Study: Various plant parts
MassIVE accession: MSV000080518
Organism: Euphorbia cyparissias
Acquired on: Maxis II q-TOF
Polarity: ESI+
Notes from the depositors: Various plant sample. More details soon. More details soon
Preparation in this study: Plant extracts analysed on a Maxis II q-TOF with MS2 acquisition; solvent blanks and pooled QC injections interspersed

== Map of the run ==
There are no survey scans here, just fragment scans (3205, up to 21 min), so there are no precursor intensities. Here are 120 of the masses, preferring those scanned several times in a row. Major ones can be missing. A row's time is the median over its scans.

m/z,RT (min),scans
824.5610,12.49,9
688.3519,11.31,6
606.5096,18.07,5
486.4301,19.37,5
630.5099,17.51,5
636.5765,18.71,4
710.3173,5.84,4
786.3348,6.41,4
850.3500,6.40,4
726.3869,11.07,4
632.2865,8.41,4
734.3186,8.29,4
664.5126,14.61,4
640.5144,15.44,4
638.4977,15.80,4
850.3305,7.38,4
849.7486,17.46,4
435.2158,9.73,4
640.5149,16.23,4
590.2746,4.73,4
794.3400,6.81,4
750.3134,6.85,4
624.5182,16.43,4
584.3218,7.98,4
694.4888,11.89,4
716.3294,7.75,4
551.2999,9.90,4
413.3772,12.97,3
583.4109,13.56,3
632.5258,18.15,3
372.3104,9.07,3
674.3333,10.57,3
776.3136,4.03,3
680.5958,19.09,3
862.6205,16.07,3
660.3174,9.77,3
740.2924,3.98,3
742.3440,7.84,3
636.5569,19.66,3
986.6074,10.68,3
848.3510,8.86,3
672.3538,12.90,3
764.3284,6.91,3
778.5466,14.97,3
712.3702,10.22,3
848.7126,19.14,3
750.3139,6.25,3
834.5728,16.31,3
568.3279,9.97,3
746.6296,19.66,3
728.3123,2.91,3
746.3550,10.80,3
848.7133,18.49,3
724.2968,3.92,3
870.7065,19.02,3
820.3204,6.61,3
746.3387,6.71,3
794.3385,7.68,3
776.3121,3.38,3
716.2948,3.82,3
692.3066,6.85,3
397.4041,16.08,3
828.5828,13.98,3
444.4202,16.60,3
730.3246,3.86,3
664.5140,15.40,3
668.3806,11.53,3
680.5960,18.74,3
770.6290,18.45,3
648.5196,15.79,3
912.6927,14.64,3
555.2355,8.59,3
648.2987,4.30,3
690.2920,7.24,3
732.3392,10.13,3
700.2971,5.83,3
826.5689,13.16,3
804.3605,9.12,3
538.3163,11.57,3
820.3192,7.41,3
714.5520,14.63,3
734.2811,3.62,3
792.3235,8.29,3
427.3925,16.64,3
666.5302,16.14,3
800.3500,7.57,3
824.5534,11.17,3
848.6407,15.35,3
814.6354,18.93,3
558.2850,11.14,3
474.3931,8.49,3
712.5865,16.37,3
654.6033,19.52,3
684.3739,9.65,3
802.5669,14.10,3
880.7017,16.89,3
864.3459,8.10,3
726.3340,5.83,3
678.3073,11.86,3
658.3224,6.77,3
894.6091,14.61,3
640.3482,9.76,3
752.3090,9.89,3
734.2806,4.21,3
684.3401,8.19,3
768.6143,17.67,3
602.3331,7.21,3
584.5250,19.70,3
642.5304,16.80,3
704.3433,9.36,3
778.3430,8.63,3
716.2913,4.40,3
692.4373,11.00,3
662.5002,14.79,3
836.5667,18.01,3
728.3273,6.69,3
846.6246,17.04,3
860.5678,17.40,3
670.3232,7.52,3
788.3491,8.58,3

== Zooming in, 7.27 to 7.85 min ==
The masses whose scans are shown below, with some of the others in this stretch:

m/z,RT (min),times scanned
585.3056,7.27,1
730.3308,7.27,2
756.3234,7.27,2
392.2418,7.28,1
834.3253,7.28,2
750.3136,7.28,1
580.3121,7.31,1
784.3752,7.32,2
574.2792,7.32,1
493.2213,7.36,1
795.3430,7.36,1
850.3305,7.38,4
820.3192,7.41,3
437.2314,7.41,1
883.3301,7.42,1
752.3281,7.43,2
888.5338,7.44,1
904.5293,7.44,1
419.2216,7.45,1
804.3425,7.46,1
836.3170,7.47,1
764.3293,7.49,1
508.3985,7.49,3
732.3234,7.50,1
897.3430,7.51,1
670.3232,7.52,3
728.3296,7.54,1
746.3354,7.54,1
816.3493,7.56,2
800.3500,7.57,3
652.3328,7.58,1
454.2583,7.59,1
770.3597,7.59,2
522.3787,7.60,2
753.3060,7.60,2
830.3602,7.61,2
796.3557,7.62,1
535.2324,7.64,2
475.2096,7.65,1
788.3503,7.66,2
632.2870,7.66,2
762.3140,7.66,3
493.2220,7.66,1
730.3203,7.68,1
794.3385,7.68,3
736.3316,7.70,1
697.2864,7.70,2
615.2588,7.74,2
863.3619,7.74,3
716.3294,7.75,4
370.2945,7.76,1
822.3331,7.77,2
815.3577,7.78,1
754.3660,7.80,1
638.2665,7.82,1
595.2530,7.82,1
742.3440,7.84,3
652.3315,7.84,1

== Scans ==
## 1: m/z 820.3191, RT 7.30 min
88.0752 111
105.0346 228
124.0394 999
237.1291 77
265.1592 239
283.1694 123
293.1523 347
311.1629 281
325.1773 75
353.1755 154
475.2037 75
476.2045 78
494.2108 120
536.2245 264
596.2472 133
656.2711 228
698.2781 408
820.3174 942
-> Ion C43H50NO15+, likely [M+H]+ of C43H49NO15; structure open. A better scan would help confirm this. (p = 0.72).
Peaks: 88.0752 C4H10NO+; 105.0346 C7H5O+; 124.0394 C6H6NO2+; 237.1291 C17H17O+; 265.1592 C19H21O+; 283.1694 C19H23O2+; 293.1523 C20H21O2+; 311.1629 C20H23O3+; 325.1773 C21H25O3+; 353.1755 C22H25O4+; 475.2037 C18H35O14+; 476.2045 C28H30NO6+; 494.2108 C17H36NO15+; 596.2472 C32H38NO10+; 656.2711 C34H42NO12+; 698.2781 C36H44NO13+; 820.3174 precursor

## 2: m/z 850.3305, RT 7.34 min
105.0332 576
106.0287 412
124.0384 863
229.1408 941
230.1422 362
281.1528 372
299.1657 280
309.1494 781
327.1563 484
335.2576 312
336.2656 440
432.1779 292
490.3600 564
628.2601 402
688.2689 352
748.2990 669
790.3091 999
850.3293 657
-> Ion C44H52NO16+, likely [M+H]+ of C44H51NO16; structure open. (p = 0.74).
Peaks: 105.0332 C7H5O+; 106.0287 C6H4NO+; 124.0384 C6H6NO2+; 281.1528 C19H21O2+; 299.1657 C19H23O3+; 309.1494 C20H21O3+; 335.2576 C21H35O3+; 336.2656 C21H36O3+•; 490.3600 C37H46+•; 628.2601 C29H42NO14+; 748.2990 C40H46NO13+; 790.3091 C42H48NO14+ (loss of C2H4O2); 850.3293 precursor

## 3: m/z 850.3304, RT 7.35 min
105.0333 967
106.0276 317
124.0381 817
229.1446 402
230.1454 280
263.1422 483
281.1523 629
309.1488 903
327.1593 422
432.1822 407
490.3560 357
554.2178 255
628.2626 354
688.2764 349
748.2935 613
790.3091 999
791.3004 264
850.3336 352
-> Ion C44H52NO16+, likely [M+H]+ of C44H51NO16; structure open. (p = 0.75).
Peaks: 105.0333 C7H5O+; 106.0276 C6H4NO+; 124.0381 C6H6NO2+; 229.1446 C12H21O4+; 263.1422 C19H19O+; 281.1523 C19H21O2+; 309.1488 C20H21O3+; 327.1593 C20H23O4+; 432.1822 C26H26NO5+; 554.2178 C33H32NO7+; 628.2626 C29H42NO14+; 688.2764 C38H42NO11+; 748.2935 C40H46NO13+; 790.3091 C42H48NO14+ (loss of C2H4O2); 850.3336 precursor

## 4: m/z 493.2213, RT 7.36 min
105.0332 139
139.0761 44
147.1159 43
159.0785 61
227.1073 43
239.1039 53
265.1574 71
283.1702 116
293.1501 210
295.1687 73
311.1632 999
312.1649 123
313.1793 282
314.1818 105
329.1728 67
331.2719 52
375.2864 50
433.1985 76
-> Tentative composition C29H33O7+. (p = 0.84).
Structure candidates for C29H32O7 [M+H]+, most likely first: Anthoptilide D, CC(=O)OC1C(=O)C=C(C)C2CC3=C(C)C(=O)OC3C=C(C)CCC(OC(=O)c3ccccc3)C21C, p=0.14; C=C1C(=O)C=CC2(C)C1CC1(C(C)(C)O)CC(=O)C(C)=C1C(OC(=O)c1ccccc1)C2OC(C)=O, p=0.07; other, p=0.79
Peaks: 105.0332 C7H5O+; 139.0761 C8H11O2+; 147.1159 C11H15+; 227.1073 C15H15O2+; 265.1574 C19H21O+; 283.1702 C19H23O2+; 295.1687 C20H23O2+; 311.1632 C20H23O3+; 313.1793 C20H25O3+; 329.1728 C20H25O4+; 433.1985 C27H29O5+ (loss of C2H4O2)

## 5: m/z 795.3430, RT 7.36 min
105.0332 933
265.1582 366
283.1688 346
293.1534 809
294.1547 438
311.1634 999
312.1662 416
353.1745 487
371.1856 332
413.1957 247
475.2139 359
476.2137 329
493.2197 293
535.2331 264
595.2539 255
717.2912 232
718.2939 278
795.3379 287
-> No confident match or formula.

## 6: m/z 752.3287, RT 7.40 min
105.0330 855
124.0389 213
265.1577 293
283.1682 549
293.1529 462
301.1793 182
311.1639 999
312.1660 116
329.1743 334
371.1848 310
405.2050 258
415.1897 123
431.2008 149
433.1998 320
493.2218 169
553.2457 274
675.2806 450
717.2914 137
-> Ion formula C40H50NO13+; adduct and structure open. (p = 0.99).
Peaks: 105.0330 C7H5O+; 265.1577 C19H21O+; 283.1682 C19H23O2+; 293.1529 C20H21O2+; 301.1793 C19H25O3+; 311.1639 C20H23O3+; 329.1743 C20H25O4+; 371.1848 C22H27O5+; 405.2050 C26H29O4+; 415.1897 C27H27O4+; 433.1998 C27H29O5+; 493.2218 C29H33O7+; 675.2806 C38H43O11+ (loss of C2H7NO2); 717.2914 C40H45O12+ (loss of H2O + NH3)

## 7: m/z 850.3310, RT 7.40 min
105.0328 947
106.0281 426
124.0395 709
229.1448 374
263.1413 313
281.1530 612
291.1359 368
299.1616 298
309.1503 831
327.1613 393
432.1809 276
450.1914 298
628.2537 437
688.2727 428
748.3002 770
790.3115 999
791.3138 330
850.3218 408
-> Ion C44H52NO16+, likely [M+H]+ of C44H51NO16; structure open. (p = 0.76).
Peaks: 105.0328 C7H5O+; 106.0281 C6H4NO+; 124.0395 C6H6NO2+; 229.1448 C12H21O4+; 263.1413 C19H19O+; 281.1530 C19H21O2+; 291.1359 C20H19O2+; 309.1503 C20H21O3+; 432.1809 C26H26NO5+; 450.1914 C26H28NO6+; 628.2537 C36H38NO9+; 688.2727 C38H42NO11+; 748.3002 C40H46NO13+; 790.3115 C42H48NO14+ (loss of C2H4O2); 850.3218 precursor

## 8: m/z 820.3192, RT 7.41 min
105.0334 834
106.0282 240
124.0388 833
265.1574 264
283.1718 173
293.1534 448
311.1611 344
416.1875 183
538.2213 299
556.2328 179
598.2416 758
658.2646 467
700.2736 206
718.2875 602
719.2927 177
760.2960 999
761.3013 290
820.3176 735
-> Ion C43H50NO15+, likely [M+H]+ of C43H49NO15; structure open. (p = 0.82).
Peaks: 105.0334 C7H5O+; 106.0282 C6H4NO+; 124.0388 C6H6NO2+; 265.1574 C19H21O+; 293.1534 C20H21O2+; 416.1875 C26H26NO4+; 538.2213 C33H32NO6+; 556.2328 C33H34NO7+; 598.2416 C35H36NO8+; 658.2646 C37H40NO10+; 700.2736 C39H42NO11+; 718.2875 C39H44NO12+; 760.2960 C41H46NO13+ (loss of C2H4O2); 820.3176 precursor

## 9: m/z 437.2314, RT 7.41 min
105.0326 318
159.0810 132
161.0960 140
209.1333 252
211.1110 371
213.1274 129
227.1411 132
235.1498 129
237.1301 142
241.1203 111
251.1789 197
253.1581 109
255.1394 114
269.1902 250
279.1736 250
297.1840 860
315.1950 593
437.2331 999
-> Ion formula C27H33O5+; adduct and structure open. (p = 0.99).
Peaks: 105.0326 C7H5O+; 159.0810 C11H11O+; 161.0960 C11H13O+; 209.1333 C16H17+; 211.1110 C15H15O+; 213.1274 C15H17O+; 235.1498 C18H19+; 251.1789 C19H23+; 253.1581 C18H21O+; 255.1394 C17H19O2+; 269.1902 C19H25O+; 279.1736 C20H23O+; 297.1840 C20H25O2+; 315.1950 C20H27O3+; 437.2331 precursor

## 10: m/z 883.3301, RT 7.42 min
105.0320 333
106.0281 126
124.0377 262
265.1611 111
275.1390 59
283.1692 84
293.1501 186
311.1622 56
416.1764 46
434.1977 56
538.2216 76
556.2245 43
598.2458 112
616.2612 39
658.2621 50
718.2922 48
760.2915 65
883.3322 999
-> Tentatively euphodendroidin R, C=C1C(OC(=O)c2ccccc2)C(OC(C)=O)C(OC(=O)c2cccnc2)C(C)(C)C=CC(C)C(=O)C2(OC(C)=O)CC(C)(OC(=O)c3cccnc3)C(OC(C)=O)C2C1OC(C)=O (C47H50N2O15, [M+H]+). (p = 0.52). Likely class: Prenol lipids.
Structure candidates for C47H50N2O15 [M+H]+, most likely first: euphodendroidin R, C=C1C(OC(=O)c2ccccc2)C(OC(C)=O)C(OC(=O)c2cccnc2)C(C)(C)C=CC(C)C(=O)C2(OC(C)=O)CC(C)(OC(=O)c3cccnc3)C(OC(C)=O)C2C1OC(C)=O, p=0.52; other, p=0.48
Peaks: 106.0281 C6H4NO+; 275.1390 C15H19N2O3+; 283.1692 C19H23O2+; 293.1501 C15H21N2O4+; 416.1764 C15H30NO12+; 434.1977 C26H28NO5+; 538.2216 C33H32NO6+; 556.2245 C22H38NO15+; 760.2915 C41H46NO13+; 883.3322 precursor

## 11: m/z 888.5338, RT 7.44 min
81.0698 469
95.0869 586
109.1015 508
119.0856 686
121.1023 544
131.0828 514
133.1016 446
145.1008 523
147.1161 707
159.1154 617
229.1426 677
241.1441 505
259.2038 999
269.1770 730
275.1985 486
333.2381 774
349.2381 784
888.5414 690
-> Low-mass fragments fit 145.1008 C11H13+, 133.1016 C10H13+, 121.1023 C9H13+, 119.0856 C9H11+, 109.1015 C8H13+, 81.0698 C6H9+.

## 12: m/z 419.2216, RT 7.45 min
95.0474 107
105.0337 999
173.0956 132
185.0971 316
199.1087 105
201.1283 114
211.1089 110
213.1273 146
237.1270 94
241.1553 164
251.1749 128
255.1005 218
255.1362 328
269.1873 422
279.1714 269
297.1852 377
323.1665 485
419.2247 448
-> Formula candidates: C19H35N2O6S+, score 0.29.

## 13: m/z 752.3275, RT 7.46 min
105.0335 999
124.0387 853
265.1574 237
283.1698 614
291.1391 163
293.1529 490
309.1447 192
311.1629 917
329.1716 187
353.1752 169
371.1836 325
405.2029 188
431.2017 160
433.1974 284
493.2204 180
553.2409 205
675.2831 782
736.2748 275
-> Ion formula C40H50NO13+; adduct and structure open. (p = 0.99).
Peaks: 105.0335 C7H5O+; 265.1574 C19H21O+; 283.1698 C19H23O2+; 291.1391 C20H19O2+; 293.1529 C20H21O2+; 311.1629 C20H23O3+; 353.1752 C22H25O4+; 371.1836 C22H27O5+; 405.2029 C26H29O4+; 433.1974 C19H31NO10+•; 493.2204 C29H33O7+; 553.2409 C31H37O9+; 675.2831 C38H43O11+ (loss of C2H7NO2)

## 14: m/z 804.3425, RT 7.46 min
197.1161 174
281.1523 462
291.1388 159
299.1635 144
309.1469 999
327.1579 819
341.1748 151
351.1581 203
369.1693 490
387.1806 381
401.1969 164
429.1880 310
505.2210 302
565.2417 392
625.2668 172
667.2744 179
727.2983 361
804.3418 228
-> Ion C40H54NO16+, likely [M+NH4]+ of C40H50O16; structure open. (p = 0.96).
Peaks: 197.1161 C11H17O3+; 281.1523 C19H21O2+; 291.1388 C20H19O2+; 299.1635 C19H23O3+; 309.1469 C20H21O3+; 327.1579 C20H23O4+; 341.1748 C21H25O4+; 351.1581 C22H23O4+; 369.1693 C22H25O5+; 387.1806 C22H27O6+; 401.1969 C23H29O6+; 505.2210 C30H33O7+; 565.2417 C32H37O9+; 667.2744 C36H43O12+; 727.2983 C38H47O14+ (loss of C2H7NO2); 804.3418 precursor

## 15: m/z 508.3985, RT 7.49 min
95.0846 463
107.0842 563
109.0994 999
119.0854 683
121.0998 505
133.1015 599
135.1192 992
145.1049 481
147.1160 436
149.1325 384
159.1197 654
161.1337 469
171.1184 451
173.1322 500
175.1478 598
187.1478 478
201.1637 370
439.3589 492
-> Ion C30H54NO5+, likely [M+NH4]+ of C30H50O5; structure open. (p = 0.93).
Peaks: 95.0846 C7H11+; 119.0854 C9H11+; 133.1015 C10H13+; 147.1160 C11H15+; 149.1325 C11H17+; 161.1337 C12H17+; 173.1322 C13H17+; 175.1478 C13H19+; 187.1478 C14H19+; 201.1637 C15H21+

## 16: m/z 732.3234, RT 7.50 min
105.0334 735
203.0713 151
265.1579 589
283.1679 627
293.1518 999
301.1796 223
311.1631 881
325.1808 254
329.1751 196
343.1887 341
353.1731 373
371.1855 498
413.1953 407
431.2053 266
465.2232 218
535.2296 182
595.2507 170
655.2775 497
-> Ion formula C37H50NO14+; adduct and structure open. (p = 1.00).
Peaks: 105.0334 C7H5O+; 203.0713 C12H11O3+; 265.1579 C19H21O+; 283.1679 C19H23O2+; 293.1518 C20H21O2+; 301.1796 C19H25O3+; 311.1631 C20H23O3+; 325.1808 C21H25O3+; 329.1751 C20H25O4+; 343.1887 C21H27O4+; 353.1731 C22H25O4+; 371.1855 C22H27O5+; 413.1953 C24H29O6+; 431.2053 C24H31O7+; 465.2232 C20H35NO11+•; 535.2296 C31H35O8+; 595.2507 C33H39O10+; 655.2775 C35H43O12+ (loss of C2H7NO2)

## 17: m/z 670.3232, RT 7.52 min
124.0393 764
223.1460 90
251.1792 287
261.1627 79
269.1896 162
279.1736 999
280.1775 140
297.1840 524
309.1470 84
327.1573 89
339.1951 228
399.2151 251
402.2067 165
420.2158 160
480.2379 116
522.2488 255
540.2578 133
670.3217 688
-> Ion C36H48NO11+, likely [M+H]+ of C36H47NO11; structure open. (p = 0.90).
Peaks: 124.0393 C6H6NO2+; 251.1792 C19H23+; 261.1627 C20H21+; 269.1896 C19H25O+; 279.1736 C20H23O+; 297.1840 C20H25O2+; 309.1470 C20H21O3+; 327.1573 C20H23O4+; 339.1951 C22H27O3+; 399.2151 C24H31O5+; 402.2067 C26H28NO3+; 420.2158 C26H30NO4+; 480.2379 C28H34NO6+; 522.2488 C30H36NO7+; 540.2578 C30H38NO8+; 670.3217 precursor

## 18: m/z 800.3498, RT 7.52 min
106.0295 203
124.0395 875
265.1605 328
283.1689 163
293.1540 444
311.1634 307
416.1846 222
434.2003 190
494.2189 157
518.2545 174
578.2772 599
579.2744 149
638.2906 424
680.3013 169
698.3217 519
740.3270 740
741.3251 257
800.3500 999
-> Ion C41H54NO15+, likely [M+H]+ of C41H53NO15; structure open. (p = 0.88).
Structure candidates for C41H53NO15 [M+H]+, most likely first: CCC(=O)OC1C2C=C(COC(C)=O)C(OC(=O)C(C)C)C(OC(C)=O)C(OC(=O)c3cccnc3)C(C)(C)C=CC(C)C(=O)C2(OC(C)=O)CC1(C)OC(C)=O, p=0.18; other, p=0.82
Peaks: 106.0295 C6H4NO+; 124.0395 C6H6NO2+; 265.1605 C19H21O+; 283.1689 C19H23O2+; 293.1540 C20H21O2+; 311.1634 C20H23O3+; 416.1846 C26H26NO4+; 434.2003 C19H32NO10+; 494.2189 C28H32NO7+; 518.2545 C31H36NO6+; 680.3013 C37H46NO11+; 698.3217 C37H48NO12+; 740.3270 C39H50NO13+ (loss of C2H4O2); 800.3500 precursor

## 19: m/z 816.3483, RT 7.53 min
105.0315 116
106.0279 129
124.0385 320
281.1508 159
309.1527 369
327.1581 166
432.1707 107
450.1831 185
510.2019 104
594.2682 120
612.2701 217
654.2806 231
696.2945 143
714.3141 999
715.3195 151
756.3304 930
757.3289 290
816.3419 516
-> Losses from the precursor: C2H4O2 to 756.3304.

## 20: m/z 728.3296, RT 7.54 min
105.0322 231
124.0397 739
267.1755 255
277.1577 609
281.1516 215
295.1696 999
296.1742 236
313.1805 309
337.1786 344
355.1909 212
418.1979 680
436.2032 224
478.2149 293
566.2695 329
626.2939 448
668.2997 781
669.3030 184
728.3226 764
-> Tentative composition C38H50NO13+. (p = 0.67).
Peaks: 105.0322 C7H5O+; 124.0397 C6H6NO2+; 267.1755 C19H23O+; 277.1577 C20H21O+; 281.1516 C19H21O2+; 295.1696 C20H23O2+; 313.1805 C20H25O3+; 337.1786 C22H25O3+; 355.1909 C22H27O4+; 418.1979 C23H30O7+•; 436.2032 C15H34NO13+; 626.2939 C34H44NO10+; 728.3226 precursor

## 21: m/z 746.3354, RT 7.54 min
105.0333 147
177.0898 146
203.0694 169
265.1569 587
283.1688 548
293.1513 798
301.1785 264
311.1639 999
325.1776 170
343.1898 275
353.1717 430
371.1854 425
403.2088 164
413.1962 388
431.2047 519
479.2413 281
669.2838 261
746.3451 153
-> Ion C38H52NO14+, likely [M+NH4]+ of C38H48O14; structure open. (p = 0.95).
Peaks: 105.0333 C7H5O+; 177.0898 C11H13O2+; 203.0694 C12H11O3+; 265.1569 C19H21O+; 283.1688 C19H23O2+; 293.1513 C20H21O2+; 301.1785 C19H25O3+; 311.1639 C20H23O3+; 325.1776 C21H25O3+; 343.1898 C21H27O4+; 371.1854 C22H27O5+; 413.1962 C24H29O6+; 431.2047 C24H31O7+; 479.2413 C29H35O6+; 746.3451 precursor

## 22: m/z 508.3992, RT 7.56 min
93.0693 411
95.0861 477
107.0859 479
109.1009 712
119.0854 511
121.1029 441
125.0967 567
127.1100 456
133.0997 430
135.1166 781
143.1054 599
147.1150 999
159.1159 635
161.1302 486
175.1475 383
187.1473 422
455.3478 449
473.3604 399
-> Ion formula C30H54NO5+; adduct and structure open. (p = 0.99).
Peaks: 93.0693 C7H9+; 95.0861 C7H11+; 107.0859 C8H11+; 109.1009 C8H13+; 119.0854 C9H11+; 125.0967 C8H13O+; 135.1166 C10H15+; 143.1054 C8H15O2+; 159.1159 C12H15+; 175.1475 C13H19+; 187.1473 C14H19+; 473.3604 C30H49O4+ (loss of H2O + NH3)

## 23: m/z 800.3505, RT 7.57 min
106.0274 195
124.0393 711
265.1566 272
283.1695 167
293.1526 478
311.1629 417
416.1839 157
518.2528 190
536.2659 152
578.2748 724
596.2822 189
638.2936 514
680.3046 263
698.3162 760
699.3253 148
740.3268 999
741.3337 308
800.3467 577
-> Ion C41H54NO15+, likely [M+H]+ of C41H53NO15; structure open. (p = 0.88).
Structure candidates for C41H53NO15 [M+H]+, most likely first: CCC(=O)OC1C2C=C(COC(C)=O)C(OC(=O)C(C)C)C(OC(C)=O)C(OC(=O)c3cccnc3)C(C)(C)C=CC(C)C(=O)C2(OC(C)=O)CC1(C)OC(C)=O, p=0.18; other, p=0.82
Peaks: 124.0393 C6H6NO2+; 265.1566 C19H21O+; 283.1695 C19H23O2+; 293.1526 C20H21O2+; 311.1629 C20H23O3+; 416.1839 C26H26NO4+; 518.2528 C31H36NO6+; 578.2748 C33H40NO8+; 638.2936 C35H44NO10+; 680.3046 C37H46NO11+; 698.3162 C37H48NO12+; 740.3268 C39H50NO13+ (loss of C2H4O2); 741.3337 C39H51NO13+•; 800.3467 precursor

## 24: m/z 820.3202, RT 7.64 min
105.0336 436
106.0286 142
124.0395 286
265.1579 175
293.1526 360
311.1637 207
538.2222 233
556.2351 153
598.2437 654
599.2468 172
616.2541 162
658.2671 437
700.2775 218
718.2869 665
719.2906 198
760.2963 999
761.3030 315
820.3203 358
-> Ion C43H50NO15+, likely [M+H]+ of C43H49NO15; structure open. (p = 0.82).
Peaks: 105.0336 C7H5O+; 106.0286 C6H4NO+; 124.0395 C6H6NO2+; 265.1579 C19H21O+; 293.1526 C20H21O2+; 311.1637 C20H23O3+; 538.2222 C33H32NO6+; 598.2437 C35H36NO8+; 616.2541 C35H38NO9+; 658.2671 C37H40NO10+; 700.2775 C39H42NO11+; 718.2869 C39H44NO12+; 760.2963 C41H46NO13+ (loss of C2H4O2); 761.3030 C41H47NO13+•; 820.3203 precursor

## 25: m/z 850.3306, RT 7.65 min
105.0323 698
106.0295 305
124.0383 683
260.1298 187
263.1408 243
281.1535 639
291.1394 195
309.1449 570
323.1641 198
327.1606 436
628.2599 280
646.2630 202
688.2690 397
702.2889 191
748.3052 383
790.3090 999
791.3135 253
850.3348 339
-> Ion C44H52NO16+, likely [M+H]+ of C44H51NO16; structure open. (p = 0.75).
Peaks: 105.0323 C7H5O+; 106.0295 C6H4NO+; 124.0383 C6H6NO2+; 260.1298 C15H18NO3+; 281.1535 C19H21O2+; 291.1394 C20H19O2+; 323.1641 C21H23O3+; 327.1606 C20H23O4+; 628.2599 C29H42NO14+; 646.2630 C36H40NO10+; 702.2889 C39H44NO11+; 748.3052 C41H48O13+•; 790.3090 C42H48NO14+ (loss of C2H4O2); 850.3348 precursor

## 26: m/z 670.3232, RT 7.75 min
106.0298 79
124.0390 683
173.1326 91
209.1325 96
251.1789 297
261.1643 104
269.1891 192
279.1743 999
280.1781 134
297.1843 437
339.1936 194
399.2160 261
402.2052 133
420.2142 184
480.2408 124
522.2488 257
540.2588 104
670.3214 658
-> Ion C36H48NO11+, likely [M+H]+ of C36H47NO11; structure open. (p = 0.90).
Peaks: 106.0298 C6H4NO+; 124.0390 C6H6NO2+; 173.1326 C13H17+; 209.1325 C16H17+; 251.1789 C19H23+; 261.1643 C20H21+; 269.1891 C19H25O+; 279.1743 C20H23O+; 297.1843 C20H25O2+; 339.1936 C22H27O3+; 399.2160 C24H31O5+; 402.2052 C26H28NO3+; 522.2488 C30H36NO7+; 540.2588 C30H38NO8+; 670.3214 precursor

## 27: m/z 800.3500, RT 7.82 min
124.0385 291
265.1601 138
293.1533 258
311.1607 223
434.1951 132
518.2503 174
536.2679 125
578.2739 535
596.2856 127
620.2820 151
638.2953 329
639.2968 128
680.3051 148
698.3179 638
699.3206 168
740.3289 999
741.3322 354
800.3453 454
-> Ion C41H54NO15+, likely [M+H]+ of C41H53NO15; structure open. (p = 0.88).
Structure candidates for C41H53NO15 [M+H]+, most likely first: CCC(=O)OC1C2C=C(COC(C)=O)C(OC(=O)C(C)C)C(OC(C)=O)C(OC(=O)c3cccnc3)C(C)(C)C=CC(C)C(=O)C2(OC(C)=O)CC1(C)OC(C)=O, p=0.18; other, p=0.82
Peaks: 124.0385 C6H6NO2+; 265.1601 C19H21O+; 293.1533 C20H21O2+; 434.1951 C26H28NO5+; 578.2739 C33H40NO8+; 596.2856 C33H42NO9+; 638.2953 C35H44NO10+; 680.3051 C37H46NO11+; 698.3179 C37H48NO12+; 740.3289 C39H50NO13+ (loss of C2H4O2); 800.3453 precursor

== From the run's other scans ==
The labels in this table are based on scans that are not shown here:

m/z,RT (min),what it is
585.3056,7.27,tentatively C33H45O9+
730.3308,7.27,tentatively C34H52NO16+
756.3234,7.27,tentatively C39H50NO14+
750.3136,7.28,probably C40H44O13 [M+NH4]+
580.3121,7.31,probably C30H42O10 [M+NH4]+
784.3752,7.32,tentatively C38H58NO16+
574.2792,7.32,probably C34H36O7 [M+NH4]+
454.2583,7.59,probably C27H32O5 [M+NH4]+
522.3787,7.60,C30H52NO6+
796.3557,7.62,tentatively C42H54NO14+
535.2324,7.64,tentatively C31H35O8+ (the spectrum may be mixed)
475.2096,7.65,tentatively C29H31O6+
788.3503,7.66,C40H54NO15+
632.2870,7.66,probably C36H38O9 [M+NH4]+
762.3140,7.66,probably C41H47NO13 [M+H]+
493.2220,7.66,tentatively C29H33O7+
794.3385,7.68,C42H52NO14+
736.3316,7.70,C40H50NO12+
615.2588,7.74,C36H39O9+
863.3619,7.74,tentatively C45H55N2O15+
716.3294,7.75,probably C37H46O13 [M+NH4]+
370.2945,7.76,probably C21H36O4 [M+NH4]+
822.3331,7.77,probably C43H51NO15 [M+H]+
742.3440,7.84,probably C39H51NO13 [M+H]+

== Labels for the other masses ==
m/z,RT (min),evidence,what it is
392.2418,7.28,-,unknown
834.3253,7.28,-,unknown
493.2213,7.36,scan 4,tentatively C29H33O7+
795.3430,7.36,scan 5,unknown
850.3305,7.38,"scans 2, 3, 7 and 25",probably C44H51NO16 [M+H]+
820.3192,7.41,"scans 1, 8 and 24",probably C43H49NO15 [M+H]+
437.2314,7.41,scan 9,C27H33O5+
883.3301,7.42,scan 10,"tentatively euphodendroidin R, C47H50N2O15 [M+H]+"
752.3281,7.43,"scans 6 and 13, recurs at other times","C40H50NO13+ (perhaps background, or a peak's tail)"
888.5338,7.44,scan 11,unknown
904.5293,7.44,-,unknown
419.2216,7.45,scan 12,unknown
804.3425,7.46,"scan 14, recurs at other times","probably C40H50O16 [M+NH4]+ (perhaps background, or a peak's tail)"
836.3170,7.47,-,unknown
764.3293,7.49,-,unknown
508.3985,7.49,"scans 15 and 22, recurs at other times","probably C30H50O5 [M+NH4]+ (perhaps background, or a peak's tail)"
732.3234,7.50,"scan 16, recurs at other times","C37H50NO14+ (perhaps background, or a peak's tail)"
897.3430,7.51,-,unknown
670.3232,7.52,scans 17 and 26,probably C36H47NO11 [M+H]+
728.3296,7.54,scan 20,tentatively C38H50NO13+
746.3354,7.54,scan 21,probably C38H48O14 [M+NH4]+
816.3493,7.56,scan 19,unknown
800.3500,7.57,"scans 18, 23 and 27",probably C41H53NO15 [M+H]+
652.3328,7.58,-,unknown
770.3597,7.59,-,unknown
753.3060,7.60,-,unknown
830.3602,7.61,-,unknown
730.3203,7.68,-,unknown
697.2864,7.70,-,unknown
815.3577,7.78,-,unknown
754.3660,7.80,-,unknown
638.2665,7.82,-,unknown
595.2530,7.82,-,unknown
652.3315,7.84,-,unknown